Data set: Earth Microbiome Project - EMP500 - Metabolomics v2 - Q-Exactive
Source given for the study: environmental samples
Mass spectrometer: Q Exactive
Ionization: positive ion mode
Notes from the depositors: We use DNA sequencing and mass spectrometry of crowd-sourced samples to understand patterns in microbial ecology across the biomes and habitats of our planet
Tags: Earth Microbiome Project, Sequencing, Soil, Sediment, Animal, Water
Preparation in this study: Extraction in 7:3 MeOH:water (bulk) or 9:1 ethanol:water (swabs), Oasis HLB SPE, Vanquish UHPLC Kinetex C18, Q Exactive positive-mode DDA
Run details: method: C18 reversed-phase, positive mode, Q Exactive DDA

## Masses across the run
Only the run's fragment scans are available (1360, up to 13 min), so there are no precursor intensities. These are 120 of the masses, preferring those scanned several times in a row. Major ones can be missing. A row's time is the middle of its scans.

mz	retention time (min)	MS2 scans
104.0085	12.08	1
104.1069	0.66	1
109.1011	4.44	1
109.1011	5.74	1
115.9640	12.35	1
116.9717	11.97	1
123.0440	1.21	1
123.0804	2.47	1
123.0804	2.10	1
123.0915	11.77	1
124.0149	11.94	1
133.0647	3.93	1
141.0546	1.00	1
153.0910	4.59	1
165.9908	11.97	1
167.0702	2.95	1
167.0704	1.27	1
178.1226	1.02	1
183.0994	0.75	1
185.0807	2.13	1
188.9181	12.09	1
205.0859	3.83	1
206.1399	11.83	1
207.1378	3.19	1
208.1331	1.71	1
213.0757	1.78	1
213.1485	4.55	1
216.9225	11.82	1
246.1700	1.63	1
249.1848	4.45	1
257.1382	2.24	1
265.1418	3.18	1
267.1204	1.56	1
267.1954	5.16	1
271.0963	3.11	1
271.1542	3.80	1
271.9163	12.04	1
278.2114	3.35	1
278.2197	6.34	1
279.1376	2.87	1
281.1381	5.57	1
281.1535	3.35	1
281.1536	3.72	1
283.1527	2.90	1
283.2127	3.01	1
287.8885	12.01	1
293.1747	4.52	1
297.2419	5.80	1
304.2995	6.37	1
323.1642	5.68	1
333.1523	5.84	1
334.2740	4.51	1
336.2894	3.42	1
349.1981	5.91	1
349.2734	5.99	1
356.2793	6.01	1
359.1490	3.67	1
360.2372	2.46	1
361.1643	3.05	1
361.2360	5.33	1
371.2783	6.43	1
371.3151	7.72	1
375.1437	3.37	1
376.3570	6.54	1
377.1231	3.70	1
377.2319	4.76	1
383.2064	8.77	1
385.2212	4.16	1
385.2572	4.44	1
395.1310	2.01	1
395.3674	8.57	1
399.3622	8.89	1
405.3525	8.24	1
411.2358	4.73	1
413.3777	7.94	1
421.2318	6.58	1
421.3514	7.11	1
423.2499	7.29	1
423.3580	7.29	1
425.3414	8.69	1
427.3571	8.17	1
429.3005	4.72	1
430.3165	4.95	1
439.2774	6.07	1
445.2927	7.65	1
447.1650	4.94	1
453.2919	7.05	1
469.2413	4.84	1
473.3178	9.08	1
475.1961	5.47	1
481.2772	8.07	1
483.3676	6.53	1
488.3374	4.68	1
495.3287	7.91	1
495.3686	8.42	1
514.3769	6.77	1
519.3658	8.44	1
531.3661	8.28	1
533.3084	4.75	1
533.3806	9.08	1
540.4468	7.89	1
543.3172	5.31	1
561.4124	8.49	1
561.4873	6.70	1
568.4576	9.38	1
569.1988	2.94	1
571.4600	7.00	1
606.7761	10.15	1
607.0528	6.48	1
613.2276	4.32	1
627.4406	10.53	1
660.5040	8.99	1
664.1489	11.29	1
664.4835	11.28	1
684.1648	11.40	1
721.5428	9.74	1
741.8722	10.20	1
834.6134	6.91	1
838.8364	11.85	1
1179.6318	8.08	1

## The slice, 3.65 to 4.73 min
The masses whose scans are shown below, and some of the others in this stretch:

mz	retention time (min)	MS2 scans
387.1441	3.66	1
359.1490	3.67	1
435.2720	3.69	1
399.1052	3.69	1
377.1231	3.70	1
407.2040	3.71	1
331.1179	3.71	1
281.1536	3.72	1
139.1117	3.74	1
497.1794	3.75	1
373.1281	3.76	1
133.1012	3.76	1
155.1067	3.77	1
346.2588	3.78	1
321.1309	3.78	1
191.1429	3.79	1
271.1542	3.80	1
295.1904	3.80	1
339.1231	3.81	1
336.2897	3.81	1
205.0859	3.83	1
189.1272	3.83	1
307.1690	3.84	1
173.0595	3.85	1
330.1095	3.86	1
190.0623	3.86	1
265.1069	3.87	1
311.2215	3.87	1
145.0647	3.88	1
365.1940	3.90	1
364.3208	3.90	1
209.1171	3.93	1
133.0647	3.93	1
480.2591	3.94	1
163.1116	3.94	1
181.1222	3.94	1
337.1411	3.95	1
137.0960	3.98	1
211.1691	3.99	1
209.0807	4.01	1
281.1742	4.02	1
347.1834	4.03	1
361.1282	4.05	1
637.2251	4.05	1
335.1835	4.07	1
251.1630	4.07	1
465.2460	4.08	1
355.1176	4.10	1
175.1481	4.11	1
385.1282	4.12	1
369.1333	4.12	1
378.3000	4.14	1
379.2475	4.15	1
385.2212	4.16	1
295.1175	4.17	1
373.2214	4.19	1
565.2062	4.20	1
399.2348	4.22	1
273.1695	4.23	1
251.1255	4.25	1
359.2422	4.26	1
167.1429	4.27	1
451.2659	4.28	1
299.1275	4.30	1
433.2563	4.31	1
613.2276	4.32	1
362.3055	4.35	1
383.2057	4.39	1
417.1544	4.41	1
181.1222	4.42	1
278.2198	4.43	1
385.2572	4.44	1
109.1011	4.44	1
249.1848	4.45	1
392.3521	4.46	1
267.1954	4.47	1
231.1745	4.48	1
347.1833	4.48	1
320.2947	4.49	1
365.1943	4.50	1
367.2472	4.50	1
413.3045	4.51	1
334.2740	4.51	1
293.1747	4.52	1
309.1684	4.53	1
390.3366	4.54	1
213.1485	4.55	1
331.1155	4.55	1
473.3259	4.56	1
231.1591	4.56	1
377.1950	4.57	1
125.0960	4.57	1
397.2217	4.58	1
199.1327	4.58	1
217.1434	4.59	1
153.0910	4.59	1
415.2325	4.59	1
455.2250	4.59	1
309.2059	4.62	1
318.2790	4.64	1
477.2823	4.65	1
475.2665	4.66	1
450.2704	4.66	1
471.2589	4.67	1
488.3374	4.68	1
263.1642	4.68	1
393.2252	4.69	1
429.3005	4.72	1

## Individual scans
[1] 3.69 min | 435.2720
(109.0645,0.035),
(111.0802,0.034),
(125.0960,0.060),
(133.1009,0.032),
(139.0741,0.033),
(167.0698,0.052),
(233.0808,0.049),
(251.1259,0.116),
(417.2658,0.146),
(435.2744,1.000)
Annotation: Small ions: 133.1009 C10H13+, 125.0960 C8H13O+, 111.0802 C7H11O+, 109.0645 C7H9O+. Formula: undetermined. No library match.

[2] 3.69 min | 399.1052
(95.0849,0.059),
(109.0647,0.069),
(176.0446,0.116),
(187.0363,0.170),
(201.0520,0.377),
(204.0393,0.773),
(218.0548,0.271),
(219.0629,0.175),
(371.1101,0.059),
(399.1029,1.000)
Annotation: C19H20NaO8+; most likely C19H20O8 as [M+Na]+. No structure assigned. Estimated probability 0.83.
Ranked candidates for C19H20O8 [M+Na]+:
COc1cc(C(=O)C(CO)Oc2c(OC)cc(C=O)cc2OC)ccc1O (in silico): 0.09
COc1cc(C(=O)COc2c(OC)cc(C=O)cc2OC)cc(OC)c1O (in silico): 0.08
COC1=CC(=O)C(CCCCCC2=C(O)C(=O)C(OC)=CC2=O)=C(O)C1=O: 0.03
not listed: 0.80
Assigned peaks:
399.1029 = C19H20NaO8+ (precursor)
371.1101 = C18H20NaO7+ loss of CO
219.0629 = C10H12NaO4+
218.0548 = C10H11NaO4+•
204.0393 = C9H9NaO4+•
201.0520 = C10H10NaO3+
187.0363 = C9H8NaO3+
176.0446 = C8H9NaO3+•
109.0647 = C7H9O+
95.0849 = C7H11+

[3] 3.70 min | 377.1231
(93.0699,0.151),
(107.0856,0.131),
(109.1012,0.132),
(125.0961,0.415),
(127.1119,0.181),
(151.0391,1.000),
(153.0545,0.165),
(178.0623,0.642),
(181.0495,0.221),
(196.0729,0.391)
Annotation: Comes out with scan 2, and together they fit one molecule, C19H20O8, as [M+Na]+ there and [M+H]+ here. The ion is then C19H21O8+.
Assigned peaks:
196.0729 = C10H12O4+•
181.0495 = C9H9O4+
178.0623 = C10H10O3+•
153.0545 = C8H9O3+
151.0391 = C8H7O3+
127.1119 = C8H15O+
125.0961 = C8H13O+
109.1012 = C8H13+
107.0856 = C8H11+
93.0699 = C7H9+

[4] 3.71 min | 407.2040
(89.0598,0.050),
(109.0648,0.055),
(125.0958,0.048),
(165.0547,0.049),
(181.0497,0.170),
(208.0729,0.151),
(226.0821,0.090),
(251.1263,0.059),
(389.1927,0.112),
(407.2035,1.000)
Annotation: C20H32NaO7+; most likely C20H32O7 as [M+Na]+. No structure assigned. A better scan would help confirm this. Estimated probability 0.87.
Ranked candidates for C20H32O7 [M+Na]+:
CCC1CC(C)C(=O)C=CC=CC(O)C(C)OC(=O)CC(O)C(OC)C1O: 0.22
Cinnzeylanol, CC1CCC2(O)C3(C)CC4(O)OC2(C1O)C1(O)C3(O)CC(O)(C(C)C)C41C: 0.06
CC1CCC2(O)C1C1OC3(O)CC2(C)C2C(O)C(O)(C(C)(C)O)C3(C)C12O: 0.04
not listed: 0.68
Assigned peaks:
407.2035 = C20H32NaO7+ (precursor)
389.1927 = C20H30NaO6+ loss of H2O
208.0729 = C11H12O4+•
181.0497 = C9H9O4+
165.0547 = C9H9O3+
125.0958 = C8H13O+
109.0648 = C7H9O+
89.0598 = C4H9O2+

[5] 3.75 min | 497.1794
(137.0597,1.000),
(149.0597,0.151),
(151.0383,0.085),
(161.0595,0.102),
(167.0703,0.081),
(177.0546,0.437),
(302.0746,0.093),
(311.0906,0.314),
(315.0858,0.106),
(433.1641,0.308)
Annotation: C27H29O9+; most likely C27H28O9 as [M+H]+. No structure assigned. Estimated probability 0.88.
Assigned peaks:
433.1641 = C26H25O6+ loss of CH2O2 + H2O
315.0858 = C17H15O6+
311.0906 = C18H15O5+
177.0546 = C10H9O3+
167.0703 = C9H11O3+
161.0595 = C10H9O2+
151.0383 = C8H7O3+
149.0597 = C9H9O2+
137.0597 = C8H9O2+

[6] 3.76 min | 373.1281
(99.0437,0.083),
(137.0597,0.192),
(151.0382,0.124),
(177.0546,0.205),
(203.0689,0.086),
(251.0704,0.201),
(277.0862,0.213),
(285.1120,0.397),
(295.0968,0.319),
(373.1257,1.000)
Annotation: Small ions: 137.0597 C8H9O2+, 99.0437 C5H7O2+. Formula: undetermined. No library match.

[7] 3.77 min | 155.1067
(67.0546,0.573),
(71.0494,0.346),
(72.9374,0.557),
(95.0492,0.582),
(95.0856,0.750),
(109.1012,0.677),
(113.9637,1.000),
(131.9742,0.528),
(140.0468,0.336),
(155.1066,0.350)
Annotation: C9H15O2+; most likely C9H14O2 as [M+H]+. No structure assigned. Estimated probability 0.77.
Ranked candidates for C9H14O2 [M+H]+:
5-pent-1-enyloxolan-2-one, CCCC=CC1CCC(=O)O1: 0.20
not listed: 0.80
Assigned peaks:
155.1066 = C9H15O2+ (precursor)
109.1012 = C8H13+ loss of CH2O2
95.0856 = C7H11+ loss of C2H4O2
95.0492 = C6H7O+ loss of C3H8O
71.0494 = C4H7O+ loss of C5H8O
67.0546 = C5H7+ loss of C4H8O2

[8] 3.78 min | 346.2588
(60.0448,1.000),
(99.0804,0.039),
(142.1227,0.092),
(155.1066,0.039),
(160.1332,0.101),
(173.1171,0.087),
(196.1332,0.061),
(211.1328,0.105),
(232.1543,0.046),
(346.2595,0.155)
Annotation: Ion formula probably C18H36NO5+. A better scan would help confirm this. Estimated probability 0.82.
Assigned peaks:
346.2595 = C18H36NO5+ (precursor)
232.1543 = C11H22NO4+
173.1171 = C9H17O3+
160.1332 = C8H18NO2+
142.1227 = C8H16NO+
60.0448 = C2H6NO+

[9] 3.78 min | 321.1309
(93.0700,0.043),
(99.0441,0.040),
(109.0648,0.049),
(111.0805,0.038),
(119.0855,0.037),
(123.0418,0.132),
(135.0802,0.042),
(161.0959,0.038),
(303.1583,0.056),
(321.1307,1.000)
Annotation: Small ions: 135.0802 C9H11O+, 119.0855 C9H11+, 111.0805 C7H11O+, 109.0648 C7H9O+, 99.0441 C5H7O2+, 93.0700 C7H9+. Formula: undetermined. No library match.

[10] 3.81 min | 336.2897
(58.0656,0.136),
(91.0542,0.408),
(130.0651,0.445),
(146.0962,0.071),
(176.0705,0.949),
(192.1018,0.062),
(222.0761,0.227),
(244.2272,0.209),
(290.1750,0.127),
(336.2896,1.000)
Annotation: C21H38NO2+; most likely C21H38NO2 as [M]+. No structure assigned.

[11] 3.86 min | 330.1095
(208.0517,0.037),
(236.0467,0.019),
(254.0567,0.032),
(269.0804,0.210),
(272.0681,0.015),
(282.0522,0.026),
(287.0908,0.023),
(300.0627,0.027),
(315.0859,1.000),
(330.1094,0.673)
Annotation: Likely metal adduct ion. Estimated probability 0.59.

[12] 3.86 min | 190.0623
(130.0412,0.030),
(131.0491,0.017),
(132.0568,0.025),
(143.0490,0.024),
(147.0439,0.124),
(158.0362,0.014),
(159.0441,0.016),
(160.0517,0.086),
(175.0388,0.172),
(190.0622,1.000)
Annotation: Likely calcium adduct ion: CaC5H14N2O3+. Estimated probability 0.70.

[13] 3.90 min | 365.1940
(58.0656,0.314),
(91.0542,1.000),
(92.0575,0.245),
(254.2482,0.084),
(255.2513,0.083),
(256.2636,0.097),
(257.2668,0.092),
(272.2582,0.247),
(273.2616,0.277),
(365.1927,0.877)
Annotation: Ion formula probably C18H30NaO6+. A better scan would help confirm this.

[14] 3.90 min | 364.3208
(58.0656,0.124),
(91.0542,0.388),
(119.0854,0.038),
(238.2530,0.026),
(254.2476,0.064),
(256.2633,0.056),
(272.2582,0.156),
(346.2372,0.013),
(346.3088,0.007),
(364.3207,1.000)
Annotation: [M]+ of C23H42NO2; a weak lead is benzoxonium chloride, CCCCCCCCCCCC[N+](CCO)(CCO)Cc1ccccc1 or something close to it. Estimated probability 0.59. Class: Benzene and substituted derivatives.
Assigned peaks:
364.3207 = C23H42NO2+ (precursor)
272.2582 = C16H34NO2+ loss of C7H8
256.2633 = C16H34NO+
254.2476 = C16H32NO+
238.2530 = C16H32N+
119.0854 = C9H11+
91.0542 = C7H7+
58.0656 = C3H8N+

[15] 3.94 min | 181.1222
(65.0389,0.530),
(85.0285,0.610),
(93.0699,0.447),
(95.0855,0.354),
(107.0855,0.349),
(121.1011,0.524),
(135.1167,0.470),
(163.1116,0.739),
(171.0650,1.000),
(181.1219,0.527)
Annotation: The ion is C11H17O2+. Estimated probability 1.00.
Assigned peaks:
181.1219 = C11H17O2+ (precursor)
163.1116 = C11H15O+ loss of H2O
135.1167 = C10H15+ loss of CH2O2
107.0855 = C8H11+ loss of C3H6O2
95.0855 = C7H11+ loss of C4H6O2
93.0699 = C7H9+ loss of C4H8O2
85.0285 = C4H5O2+ loss of C7H12
65.0389 = C5H5+

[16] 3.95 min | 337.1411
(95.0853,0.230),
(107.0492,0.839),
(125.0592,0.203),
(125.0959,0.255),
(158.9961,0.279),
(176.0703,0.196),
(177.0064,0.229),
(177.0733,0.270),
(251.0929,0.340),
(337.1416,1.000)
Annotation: [M+Na]+ of C19H22O4; probably Platyphyllonol, O=C(CCc1ccc(O)cc1)CC(O)CCc1ccc(O)cc1 or a near isomer. Estimated probability 0.75.
Ranked candidates for C19H22O4 [M+Na]+:
Platyphyllonol, O=C(CCc1ccc(O)cc1)CC(O)CCc1ccc(O)cc1: 0.46
not listed: 0.54
Assigned peaks:
337.1416 = C19H22NaO4+ (precursor)
125.0959 = C8H13O+
125.0592 = C7H9O2+
107.0492 = C7H7O+
95.0853 = C7H11+

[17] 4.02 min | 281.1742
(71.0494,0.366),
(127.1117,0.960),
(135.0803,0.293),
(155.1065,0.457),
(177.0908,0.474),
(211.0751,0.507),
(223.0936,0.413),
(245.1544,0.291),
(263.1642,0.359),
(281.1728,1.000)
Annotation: Precursor loses H2O to 263.1642. Small ions: 155.1065 C9H15O2+, 135.0803 C9H11O+, 127.1117 C8H15O+, 71.0494 C4H7O+. Formula: undetermined. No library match.

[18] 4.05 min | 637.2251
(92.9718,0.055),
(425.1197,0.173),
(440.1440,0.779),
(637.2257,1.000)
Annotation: [M+Na]+ of C32H38O12; a weak lead is COc1ccc(C(O)C(CO)Oc2c(OC)cc(C3OCC4C(c5cc(OC)c(O)c(OC)c5)OCC34)cc2OC)cc1O or something close to it. Estimated probability 0.51. Class: Furanoid lignans.
Assigned peaks:
637.2257 = C32H38NaO12+ (precursor)
440.1440 = C22H25NaO8+•
425.1197 = C21H22NaO8+

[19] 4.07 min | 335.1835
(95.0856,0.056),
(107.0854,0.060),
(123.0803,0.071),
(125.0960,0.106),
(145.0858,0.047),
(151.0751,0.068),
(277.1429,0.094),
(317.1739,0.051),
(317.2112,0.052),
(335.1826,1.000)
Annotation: Ion formula probably C17H28NaO5+. This ion alone may not settle the call. Estimated probability 0.80.
Assigned peaks:
335.1826 = C17H28NaO5+ (precursor)
151.0751 = C9H11O2+
145.0858 = C7H13O3+
125.0960 = C8H13O+
123.0803 = C8H11O+
107.0854 = C8H11+
95.0856 = C7H11+

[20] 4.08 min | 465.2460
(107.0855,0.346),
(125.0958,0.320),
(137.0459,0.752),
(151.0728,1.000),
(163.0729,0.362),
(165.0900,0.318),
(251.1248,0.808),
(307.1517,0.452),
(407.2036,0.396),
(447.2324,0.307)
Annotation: Small ions: 137.0459 C5H5N4O+, 125.0958 C8H13O+, 107.0855 C8H11+. Formula candidates: C21H33N6O6+, score 0.39. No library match.

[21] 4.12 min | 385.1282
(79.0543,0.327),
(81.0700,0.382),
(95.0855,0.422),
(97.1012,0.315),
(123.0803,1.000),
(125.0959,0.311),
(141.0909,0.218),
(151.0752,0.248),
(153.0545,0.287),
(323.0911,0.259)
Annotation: The ion is C21H21O7+. A better scan would help confirm this. Estimated probability 0.95.
Assigned peaks:
323.0911 = C19H15O5+ loss of C2H6O2
153.0545 = C8H9O3+
151.0752 = C9H11O2+
141.0909 = C8H13O2+
125.0959 = C8H13O+
123.0803 = C8H11O+
97.1012 = C7H13+
95.0855 = C7H11+
81.0700 = C6H9+
79.0543 = C6H7+

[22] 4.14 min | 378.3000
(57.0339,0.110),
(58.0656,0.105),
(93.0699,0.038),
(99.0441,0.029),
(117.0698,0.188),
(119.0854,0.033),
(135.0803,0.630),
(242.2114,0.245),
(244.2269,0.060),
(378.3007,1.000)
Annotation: C23H40NO3+; most likely C23H40NO3 as [M]+. No structure assigned. Estimated probability 0.85.
Assigned peaks:
378.3007 = C23H40NO3+ (precursor)
244.2269 = C14H30NO2+
242.2114 = C14H28NO2+
135.0803 = C9H11O+
119.0854 = C9H11+
117.0698 = C9H9+
99.0441 = C5H7O2+
93.0699 = C7H9+
58.0656 = C3H8N+
57.0339 = C3H5O+

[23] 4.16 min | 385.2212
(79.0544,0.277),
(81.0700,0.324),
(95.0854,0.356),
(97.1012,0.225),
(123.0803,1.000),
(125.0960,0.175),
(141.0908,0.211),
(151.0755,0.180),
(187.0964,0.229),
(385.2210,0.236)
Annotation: Ion formula probably C20H33O7+. This ion alone may not settle the call. Estimated probability 0.60.
Assigned peaks:
385.2210 = C20H33O7+ (precursor)
187.0964 = C9H15O4+
151.0755 = C9H11O2+
141.0908 = C8H13O2+
125.0960 = C8H13O+
123.0803 = C8H11O+
97.1012 = C7H13+
95.0854 = C7H11+
81.0700 = C6H9+
79.0544 = C6H7+

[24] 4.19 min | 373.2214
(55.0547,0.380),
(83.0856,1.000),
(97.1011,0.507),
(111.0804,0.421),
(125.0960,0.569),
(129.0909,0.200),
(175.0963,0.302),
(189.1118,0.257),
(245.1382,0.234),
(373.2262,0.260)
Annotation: Ion formula probably C19H33O7+. Estimated probability 0.88.
Assigned peaks:
373.2262 = C19H33O7+ (precursor)
245.1382 = C12H21O5+
189.1118 = C9H17O4+
175.0963 = C8H15O4+
129.0909 = C7H13O2+
125.0960 = C8H13O+
111.0804 = C7H11O+
97.1011 = C7H13+
83.0856 = C6H11+
55.0547 = C4H7+

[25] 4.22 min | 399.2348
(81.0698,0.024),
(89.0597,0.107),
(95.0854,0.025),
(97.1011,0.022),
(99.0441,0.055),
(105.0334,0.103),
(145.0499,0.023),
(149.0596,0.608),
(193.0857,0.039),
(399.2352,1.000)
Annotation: C19H36NaO7+; most likely C19H36O7 as [M+Na]+. No structure assigned. A better scan would help confirm this. Estimated probability 0.73.
Assigned peaks:
399.2352 = C19H36NaO7+ (precursor)
193.0857 = C11H13O3+
149.0596 = C9H9O2+
105.0334 = C7H5O+
99.0441 = C5H7O2+
95.0854 = C7H11+
89.0597 = C4H9O2+

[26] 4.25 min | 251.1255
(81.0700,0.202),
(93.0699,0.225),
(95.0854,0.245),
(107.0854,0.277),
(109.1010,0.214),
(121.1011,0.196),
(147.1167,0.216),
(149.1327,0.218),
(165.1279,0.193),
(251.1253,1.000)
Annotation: C12H20NaO4+; most likely C12H20O4 as [M+Na]+. No structure assigned. Estimated probability 0.86.
Assigned peaks:
251.1253 = C12H20NaO4+ (precursor)
165.1279 = C11H17O+ loss of CH3NaO3
149.1327 = C11H17+
147.1167 = C11H15+
109.1010 = C8H13+
107.0854 = C8H11+
95.0854 = C7H11+
93.0699 = C7H9+
81.0700 = C6H9+

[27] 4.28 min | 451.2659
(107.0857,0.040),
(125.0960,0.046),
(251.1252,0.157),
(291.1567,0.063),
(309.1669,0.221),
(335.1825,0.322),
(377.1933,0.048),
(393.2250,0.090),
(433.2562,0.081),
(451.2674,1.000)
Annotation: C23H40NaO7+; most likely C23H40O7 as [M+Na]+. No structure assigned. A better scan would help confirm this. Estimated probability 0.81.
Assigned peaks:
451.2674 = C23H40NaO7+ (precursor)
433.2562 = C23H38NaO6+ loss of H2O
393.2250 = C20H34NaO6+ loss of C3H6O
377.1933 = C19H30NaO6+ loss of C4H10O
335.1825 = C17H28NaO5+
309.1669 = C15H26NaO5+
291.1567 = C15H24NaO4+
251.1252 = C12H20NaO4+
125.0960 = C8H13O+
107.0857 = C8H11+

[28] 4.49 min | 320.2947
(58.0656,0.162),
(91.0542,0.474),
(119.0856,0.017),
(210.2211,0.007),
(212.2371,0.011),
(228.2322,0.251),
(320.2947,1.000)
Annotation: C21H38NO+; most likely C21H38NO as [M]+. No structure assigned. Estimated probability 0.95. Class: Benzene and substituted derivatives.
Ranked candidates for C21H38NO [M]+:
benzyl-(12-hydroxydodecyl)-dimethylazanium, C[N+](C)(CCCCCCCCCCCCO)Cc1ccccc1: 0.48
benzyl-(2-hydroxydodecyl)-dimethylazanium, CCCCCCCCCCC(O)C[N+](C)(C)Cc1ccccc1: 0.12
benzyl-(11-hydroxydodecyl)-dimethylazanium, CC(O)CCCCCCCCCC[N+](C)(C)Cc1ccccc1: 0.10
not listed: 0.30
Assigned peaks:
320.2947 = C21H38NO+ (precursor)
228.2322 = C14H30NO+ loss of C7H8
91.0542 = C7H7+
58.0656 = C3H8N+

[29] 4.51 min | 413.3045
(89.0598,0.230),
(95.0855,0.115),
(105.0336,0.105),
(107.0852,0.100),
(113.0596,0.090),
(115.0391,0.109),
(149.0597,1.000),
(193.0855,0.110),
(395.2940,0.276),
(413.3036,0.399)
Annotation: The ion is C27H41O3+. Estimated probability 0.99.
Assigned peaks:
413.3036 = C27H41O3+ (precursor)
395.2940 = C27H39O2+ loss of H2O
193.0855 = C11H13O3+
149.0597 = C9H9O2+
115.0391 = C5H7O3+
113.0596 = C6H9O2+
107.0852 = C8H11+
105.0336 = C7H5O+
95.0855 = C7H11+

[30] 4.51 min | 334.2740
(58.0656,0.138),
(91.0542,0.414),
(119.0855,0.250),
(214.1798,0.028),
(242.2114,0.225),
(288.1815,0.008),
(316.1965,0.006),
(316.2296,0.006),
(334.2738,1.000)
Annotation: C21H36NO2+; most likely C21H36NO2 as [M]+. No structure assigned. Estimated probability 0.83.
Ranked candidates for C21H36NO2 [M]+:
C[N+](C)(CCCCCCCCCCCC(=O)O)Cc1ccccc1 (in silico): 0.12
CCc1ccc(C[N+](C)(C)CCCCCCCCCC(=O)O)cc1 (in silico): 0.04
not listed: 0.84
Assigned peaks:
334.2738 = C21H36NO2+ (precursor)
242.2114 = C14H28NO2+ loss of C7H8
214.1798 = C12H24NO2+
119.0855 = C9H11+
91.0542 = C7H7+
58.0656 = C3H8N+

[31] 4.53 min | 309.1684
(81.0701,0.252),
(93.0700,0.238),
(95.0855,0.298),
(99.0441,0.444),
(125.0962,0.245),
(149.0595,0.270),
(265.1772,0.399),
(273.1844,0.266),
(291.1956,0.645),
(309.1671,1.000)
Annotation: Small ions: 125.0962 C8H13O+, 99.0441 C5H7O2+, 95.0855 C7H11+, 93.0700 C7H9+, 81.0701 C6H9+. Formula: undetermined. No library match.

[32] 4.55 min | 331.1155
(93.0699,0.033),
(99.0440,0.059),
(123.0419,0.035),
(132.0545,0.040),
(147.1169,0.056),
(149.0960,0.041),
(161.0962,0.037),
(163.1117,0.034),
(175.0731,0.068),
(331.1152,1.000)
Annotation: C16H20NaO6+; most likely C16H20O6 as [M+Na]+. No structure assigned. Estimated probability 0.77.
Assigned peaks:
331.1152 = C16H20NaO6+ (precursor)
175.0731 = C9H12NaO2+
163.1117 = C11H15O+
161.0962 = C11H13O+
149.0960 = C10H13O+
147.1169 = C11H15+
123.0419 = C5H8NaO2+
99.0440 = C5H7O2+
93.0699 = C7H9+

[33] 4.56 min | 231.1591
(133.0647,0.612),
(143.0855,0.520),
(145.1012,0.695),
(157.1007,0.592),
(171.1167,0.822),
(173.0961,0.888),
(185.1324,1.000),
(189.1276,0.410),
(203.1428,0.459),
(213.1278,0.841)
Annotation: C12H23O4+; most likely C12H22O4 as [M+H]+. No structure assigned. A better scan would help confirm this. Estimated probability 0.87.
Assigned peaks:
145.1012 = C11H13+
143.0855 = C11H11+
133.0647 = C9H9O+

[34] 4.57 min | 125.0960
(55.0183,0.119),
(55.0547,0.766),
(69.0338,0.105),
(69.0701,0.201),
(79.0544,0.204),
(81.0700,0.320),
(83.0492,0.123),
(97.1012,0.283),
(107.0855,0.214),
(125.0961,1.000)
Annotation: C8H13O+; most likely C8H12O as [M+H]+. No structure assigned. Estimated probability 0.79.
Assigned peaks:
125.0961 = C8H13O+ (precursor)
107.0855 = C8H11+ loss of H2O
97.1012 = C7H13+ loss of CO
83.0492 = C5H7O+ loss of C3H6
81.0700 = C6H9+ loss of C2H4O
79.0544 = C6H7+ loss of C2H6O
69.0701 = C5H9+ loss of C3H4O
69.0338 = C4H5O+ loss of C4H8
55.0547 = C4H7+ loss of C4H6O
55.0183 = C3H3O+ loss of C5H10

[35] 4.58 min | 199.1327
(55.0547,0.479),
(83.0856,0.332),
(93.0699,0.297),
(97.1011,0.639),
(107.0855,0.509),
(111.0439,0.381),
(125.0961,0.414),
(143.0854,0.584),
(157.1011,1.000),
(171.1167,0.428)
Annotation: The ion is C11H19O3+. Estimated probability 0.99.
Assigned peaks:
125.0961 = C8H13O+ loss of C3H6O2
111.0439 = C6H7O2+ loss of C5H12O
107.0855 = C8H11+ loss of C3H8O3
97.1011 = C7H13+
93.0699 = C7H9+
83.0856 = C6H11+
55.0547 = C4H7+

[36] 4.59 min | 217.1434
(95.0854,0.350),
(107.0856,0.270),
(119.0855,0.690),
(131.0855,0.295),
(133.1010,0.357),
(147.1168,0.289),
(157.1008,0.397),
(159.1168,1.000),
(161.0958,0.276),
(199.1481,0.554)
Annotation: C11H21O4+; most likely C11H20O4 as [M+H]+. No structure assigned. Estimated probability 0.90.
Assigned peaks:
133.1010 = C10H13+
131.0855 = C10H11+
119.0855 = C9H11+
107.0856 = C8H11+
95.0854 = C7H11+

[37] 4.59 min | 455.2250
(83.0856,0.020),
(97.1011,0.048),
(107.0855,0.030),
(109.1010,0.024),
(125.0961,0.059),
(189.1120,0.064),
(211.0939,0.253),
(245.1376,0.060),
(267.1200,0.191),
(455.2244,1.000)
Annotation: Ion formula probably C21H36NaO9+.
Assigned peaks:
455.2244 = C21H36NaO9+ (precursor)
267.1200 = C12H20NaO5+
245.1376 = C12H21O5+
211.0939 = C9H16NaO4+
189.1120 = C9H17O4+
125.0961 = C8H13O+
109.1010 = C8H13+
107.0855 = C8H11+
97.1011 = C7H13+
83.0856 = C6H11+

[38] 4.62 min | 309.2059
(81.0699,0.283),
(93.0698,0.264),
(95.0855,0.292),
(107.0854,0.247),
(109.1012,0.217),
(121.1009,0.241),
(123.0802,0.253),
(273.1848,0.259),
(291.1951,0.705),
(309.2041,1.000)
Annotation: A weak lead: FA 18:4;O2, C18H28O4, [M+H]+. Estimated probability 0.56.
Assigned peaks:
309.2041 = C18H29O4+ (precursor)
291.1951 = C18H27O3+ loss of H2O
273.1848 = C18H25O2+ loss of 2 H2O
123.0802 = C8H11O+
109.1012 = C8H13+
107.0854 = C8H11+
95.0855 = C7H11+
93.0698 = C7H9+
81.0699 = C6H9+

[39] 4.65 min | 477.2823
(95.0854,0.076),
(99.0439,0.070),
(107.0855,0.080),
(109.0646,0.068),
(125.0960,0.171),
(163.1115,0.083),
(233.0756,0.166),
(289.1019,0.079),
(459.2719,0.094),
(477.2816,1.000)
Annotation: Precursor loses H2O to 459.2719. Small ions: 163.1115 C11H15O+, 125.0960 C8H13O+, 109.0646 C7H9O+, 107.0855 C8H11+, 99.0439 C5H7O2+, 95.0854 C7H11+. Formula: undetermined. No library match.

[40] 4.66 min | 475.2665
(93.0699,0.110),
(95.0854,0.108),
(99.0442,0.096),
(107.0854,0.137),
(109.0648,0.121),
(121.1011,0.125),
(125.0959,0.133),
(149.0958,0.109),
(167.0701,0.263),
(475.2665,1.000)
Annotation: Ion formula probably C25H40NaO7+. This ion alone may not settle the call. Estimated probability 0.80.
Assigned peaks:
475.2665 = C25H40NaO7+ (precursor)
167.0701 = C9H11O3+
149.0958 = C10H13O+
125.0959 = C8H13O+
109.0648 = C7H9O+
107.0854 = C8H11+
99.0442 = C5H7O2+
95.0854 = C7H11+
93.0699 = C7H9+

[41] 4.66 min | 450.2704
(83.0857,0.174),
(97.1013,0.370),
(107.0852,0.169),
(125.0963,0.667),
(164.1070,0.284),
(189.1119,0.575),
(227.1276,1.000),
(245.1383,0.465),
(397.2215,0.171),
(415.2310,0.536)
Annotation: The ion is C21H40NO9+. Estimated probability 1.00. Class: Glycerolipids.
Assigned peaks:
397.2215 = C21H33O7+ loss of 2 H2O + NH3
245.1383 = C12H21O5+
227.1276 = C12H19O4+
189.1119 = C9H17O4+
164.1070 = C10H14NO+
125.0963 = C8H13O+
107.0852 = C8H11+
97.1013 = C7H13+
83.0857 = C6H11+

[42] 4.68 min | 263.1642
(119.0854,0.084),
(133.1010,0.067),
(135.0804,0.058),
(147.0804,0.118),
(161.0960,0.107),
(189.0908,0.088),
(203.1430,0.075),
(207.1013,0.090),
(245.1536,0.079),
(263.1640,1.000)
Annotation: Level 3: related to the [M+H-H2O]+ ion of Walleminone, C=C1CC(O)C(O)C(C)C(=O)CC2C1CC2(C)C, with +CO (+27.9949 Da). That gives C16H23O3+. The formula is firmer than the structure.
Assigned peaks:
263.1640 = C16H23O3+ (precursor)
245.1536 = C16H21O2+ loss of H2O
207.1013 = C12H15O3+ loss of C4H8
203.1430 = C14H19O+ loss of C2H4O2
189.0908 = C12H13O2+ loss of C4H10O
161.0960 = C11H13O+
147.0804 = C10H11O+
135.0804 = C9H11O+
133.1010 = C10H13+
119.0854 = C9H11+

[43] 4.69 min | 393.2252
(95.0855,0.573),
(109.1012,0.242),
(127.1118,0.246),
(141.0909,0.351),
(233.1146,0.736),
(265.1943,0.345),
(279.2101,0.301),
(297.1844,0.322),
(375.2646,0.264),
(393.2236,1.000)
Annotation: C20H34NaO6+; most likely C20H34O6 as [M+Na]+. No structure assigned. A better scan would help confirm this. Estimated probability 0.81.
Assigned peaks:
393.2236 = C20H34NaO6+ (precursor)
297.1844 = C20H25O2+
233.1146 = C12H18NaO3+
141.0909 = C8H13O2+
127.1118 = C8H15O+
109.1012 = C8H13+
95.0855 = C7H11+

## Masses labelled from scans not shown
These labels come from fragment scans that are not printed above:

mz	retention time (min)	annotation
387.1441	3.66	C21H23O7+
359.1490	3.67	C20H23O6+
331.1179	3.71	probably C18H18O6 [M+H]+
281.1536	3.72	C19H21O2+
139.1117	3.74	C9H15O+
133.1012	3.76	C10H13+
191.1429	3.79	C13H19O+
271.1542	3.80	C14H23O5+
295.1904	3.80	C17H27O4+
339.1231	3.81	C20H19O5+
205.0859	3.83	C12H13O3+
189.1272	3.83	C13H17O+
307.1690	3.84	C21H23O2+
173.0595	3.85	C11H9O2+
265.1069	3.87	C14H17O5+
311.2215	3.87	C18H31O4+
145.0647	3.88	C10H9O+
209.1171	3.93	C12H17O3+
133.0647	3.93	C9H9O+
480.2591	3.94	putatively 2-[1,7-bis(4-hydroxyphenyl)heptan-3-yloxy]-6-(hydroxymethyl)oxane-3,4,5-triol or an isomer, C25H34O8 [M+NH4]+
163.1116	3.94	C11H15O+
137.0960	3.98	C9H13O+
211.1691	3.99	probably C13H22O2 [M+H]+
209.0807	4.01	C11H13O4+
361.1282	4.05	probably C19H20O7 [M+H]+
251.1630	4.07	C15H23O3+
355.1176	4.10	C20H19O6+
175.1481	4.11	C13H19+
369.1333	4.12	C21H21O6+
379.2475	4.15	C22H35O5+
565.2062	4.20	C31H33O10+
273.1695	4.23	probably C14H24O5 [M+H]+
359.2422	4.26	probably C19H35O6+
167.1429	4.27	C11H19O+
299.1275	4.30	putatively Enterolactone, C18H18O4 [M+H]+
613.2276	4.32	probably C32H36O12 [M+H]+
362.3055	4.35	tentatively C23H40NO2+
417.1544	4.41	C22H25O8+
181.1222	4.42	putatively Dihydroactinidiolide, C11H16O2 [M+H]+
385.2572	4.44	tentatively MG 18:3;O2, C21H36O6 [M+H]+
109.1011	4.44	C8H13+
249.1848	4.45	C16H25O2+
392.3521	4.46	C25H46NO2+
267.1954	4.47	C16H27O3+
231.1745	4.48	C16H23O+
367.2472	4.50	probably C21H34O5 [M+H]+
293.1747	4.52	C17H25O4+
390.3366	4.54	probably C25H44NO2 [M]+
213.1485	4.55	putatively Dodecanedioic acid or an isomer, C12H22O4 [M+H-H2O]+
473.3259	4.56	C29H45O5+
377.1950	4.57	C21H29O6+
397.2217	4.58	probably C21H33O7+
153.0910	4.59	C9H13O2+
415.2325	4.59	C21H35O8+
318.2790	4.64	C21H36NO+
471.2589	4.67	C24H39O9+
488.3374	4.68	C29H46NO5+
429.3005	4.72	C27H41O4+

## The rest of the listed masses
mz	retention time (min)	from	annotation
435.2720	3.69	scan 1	no label
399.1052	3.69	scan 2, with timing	probably [M+Na]+ of the molecule that gives 377.1231 (C19H20O8)
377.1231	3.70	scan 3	probably C19H20O8 [M+H]+
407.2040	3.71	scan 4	probably C20H32O7 [M+Na]+
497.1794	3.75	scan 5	probably C27H28O9 [M+H]+
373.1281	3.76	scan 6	no label
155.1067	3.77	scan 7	probably C9H14O2 [M+H]+
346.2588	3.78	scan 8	tentatively C18H36NO5+
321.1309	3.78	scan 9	no label
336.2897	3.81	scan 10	probably C21H38NO2 [M]+
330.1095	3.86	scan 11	probably a metal adduct ion
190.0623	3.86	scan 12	probably a calcium adduct ion
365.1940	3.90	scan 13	tentatively C18H30NaO6+
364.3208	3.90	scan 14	tentatively benzoxonium chloride or an isomer, C23H42NO2 [M]+, usually a lab contaminant
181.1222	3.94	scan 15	C11H17O2+
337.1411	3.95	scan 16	likely Platyphyllonol or an isomer, C19H22O4 [M+Na]+
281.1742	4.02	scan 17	no label
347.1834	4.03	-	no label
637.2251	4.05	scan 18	tentatively COc1ccc(C(O)C(CO)Oc2c(OC)cc(C3OCC4C(c5cc(OC)c(O)c(OC)c5)OCC34)cc2OC)cc1O or an isomer, C32H38O12 [M+Na]+
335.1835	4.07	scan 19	tentatively C17H28NaO5+
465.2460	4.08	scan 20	no label
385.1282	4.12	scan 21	probably C21H21O7+
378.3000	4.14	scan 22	probably C23H40NO3 [M]+
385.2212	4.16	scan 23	tentatively C20H33O7+
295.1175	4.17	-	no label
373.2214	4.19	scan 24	tentatively C19H33O7+
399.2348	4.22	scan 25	probably C19H36O7 [M+Na]+
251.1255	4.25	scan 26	probably C12H20O4 [M+Na]+
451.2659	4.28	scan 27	probably C23H40O7 [M+Na]+
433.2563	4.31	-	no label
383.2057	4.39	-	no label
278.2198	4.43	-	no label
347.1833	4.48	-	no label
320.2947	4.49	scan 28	probably C21H38NO [M]+
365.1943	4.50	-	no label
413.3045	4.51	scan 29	C27H41O3+
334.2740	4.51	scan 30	probably C21H36NO2 [M]+
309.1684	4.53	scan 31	no label
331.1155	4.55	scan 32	probably C16H20O6 [M+Na]+
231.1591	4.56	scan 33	probably C12H22O4 [M+H]+
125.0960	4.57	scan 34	probably C8H12O [M+H]+
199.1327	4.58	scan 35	C11H19O3+
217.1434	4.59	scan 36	probably C11H20O4 [M+H]+
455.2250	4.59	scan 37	tentatively C21H36NaO9+
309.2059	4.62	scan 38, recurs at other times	tentatively FA 18:4;O2, C18H28O4 [M+H]+ (perhaps background, or a peak's tail)
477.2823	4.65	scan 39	no label
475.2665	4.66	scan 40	tentatively C25H40NaO7+
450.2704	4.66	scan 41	C21H40NO9+
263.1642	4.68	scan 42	C16H23O3+
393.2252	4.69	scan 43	probably C20H34O6 [M+Na]+

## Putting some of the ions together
- At 3.70 min, 2 masses probably come from one molecule, C19H20O8: 377.1231 [M+H]+ and 399.1052 [M+Na]+.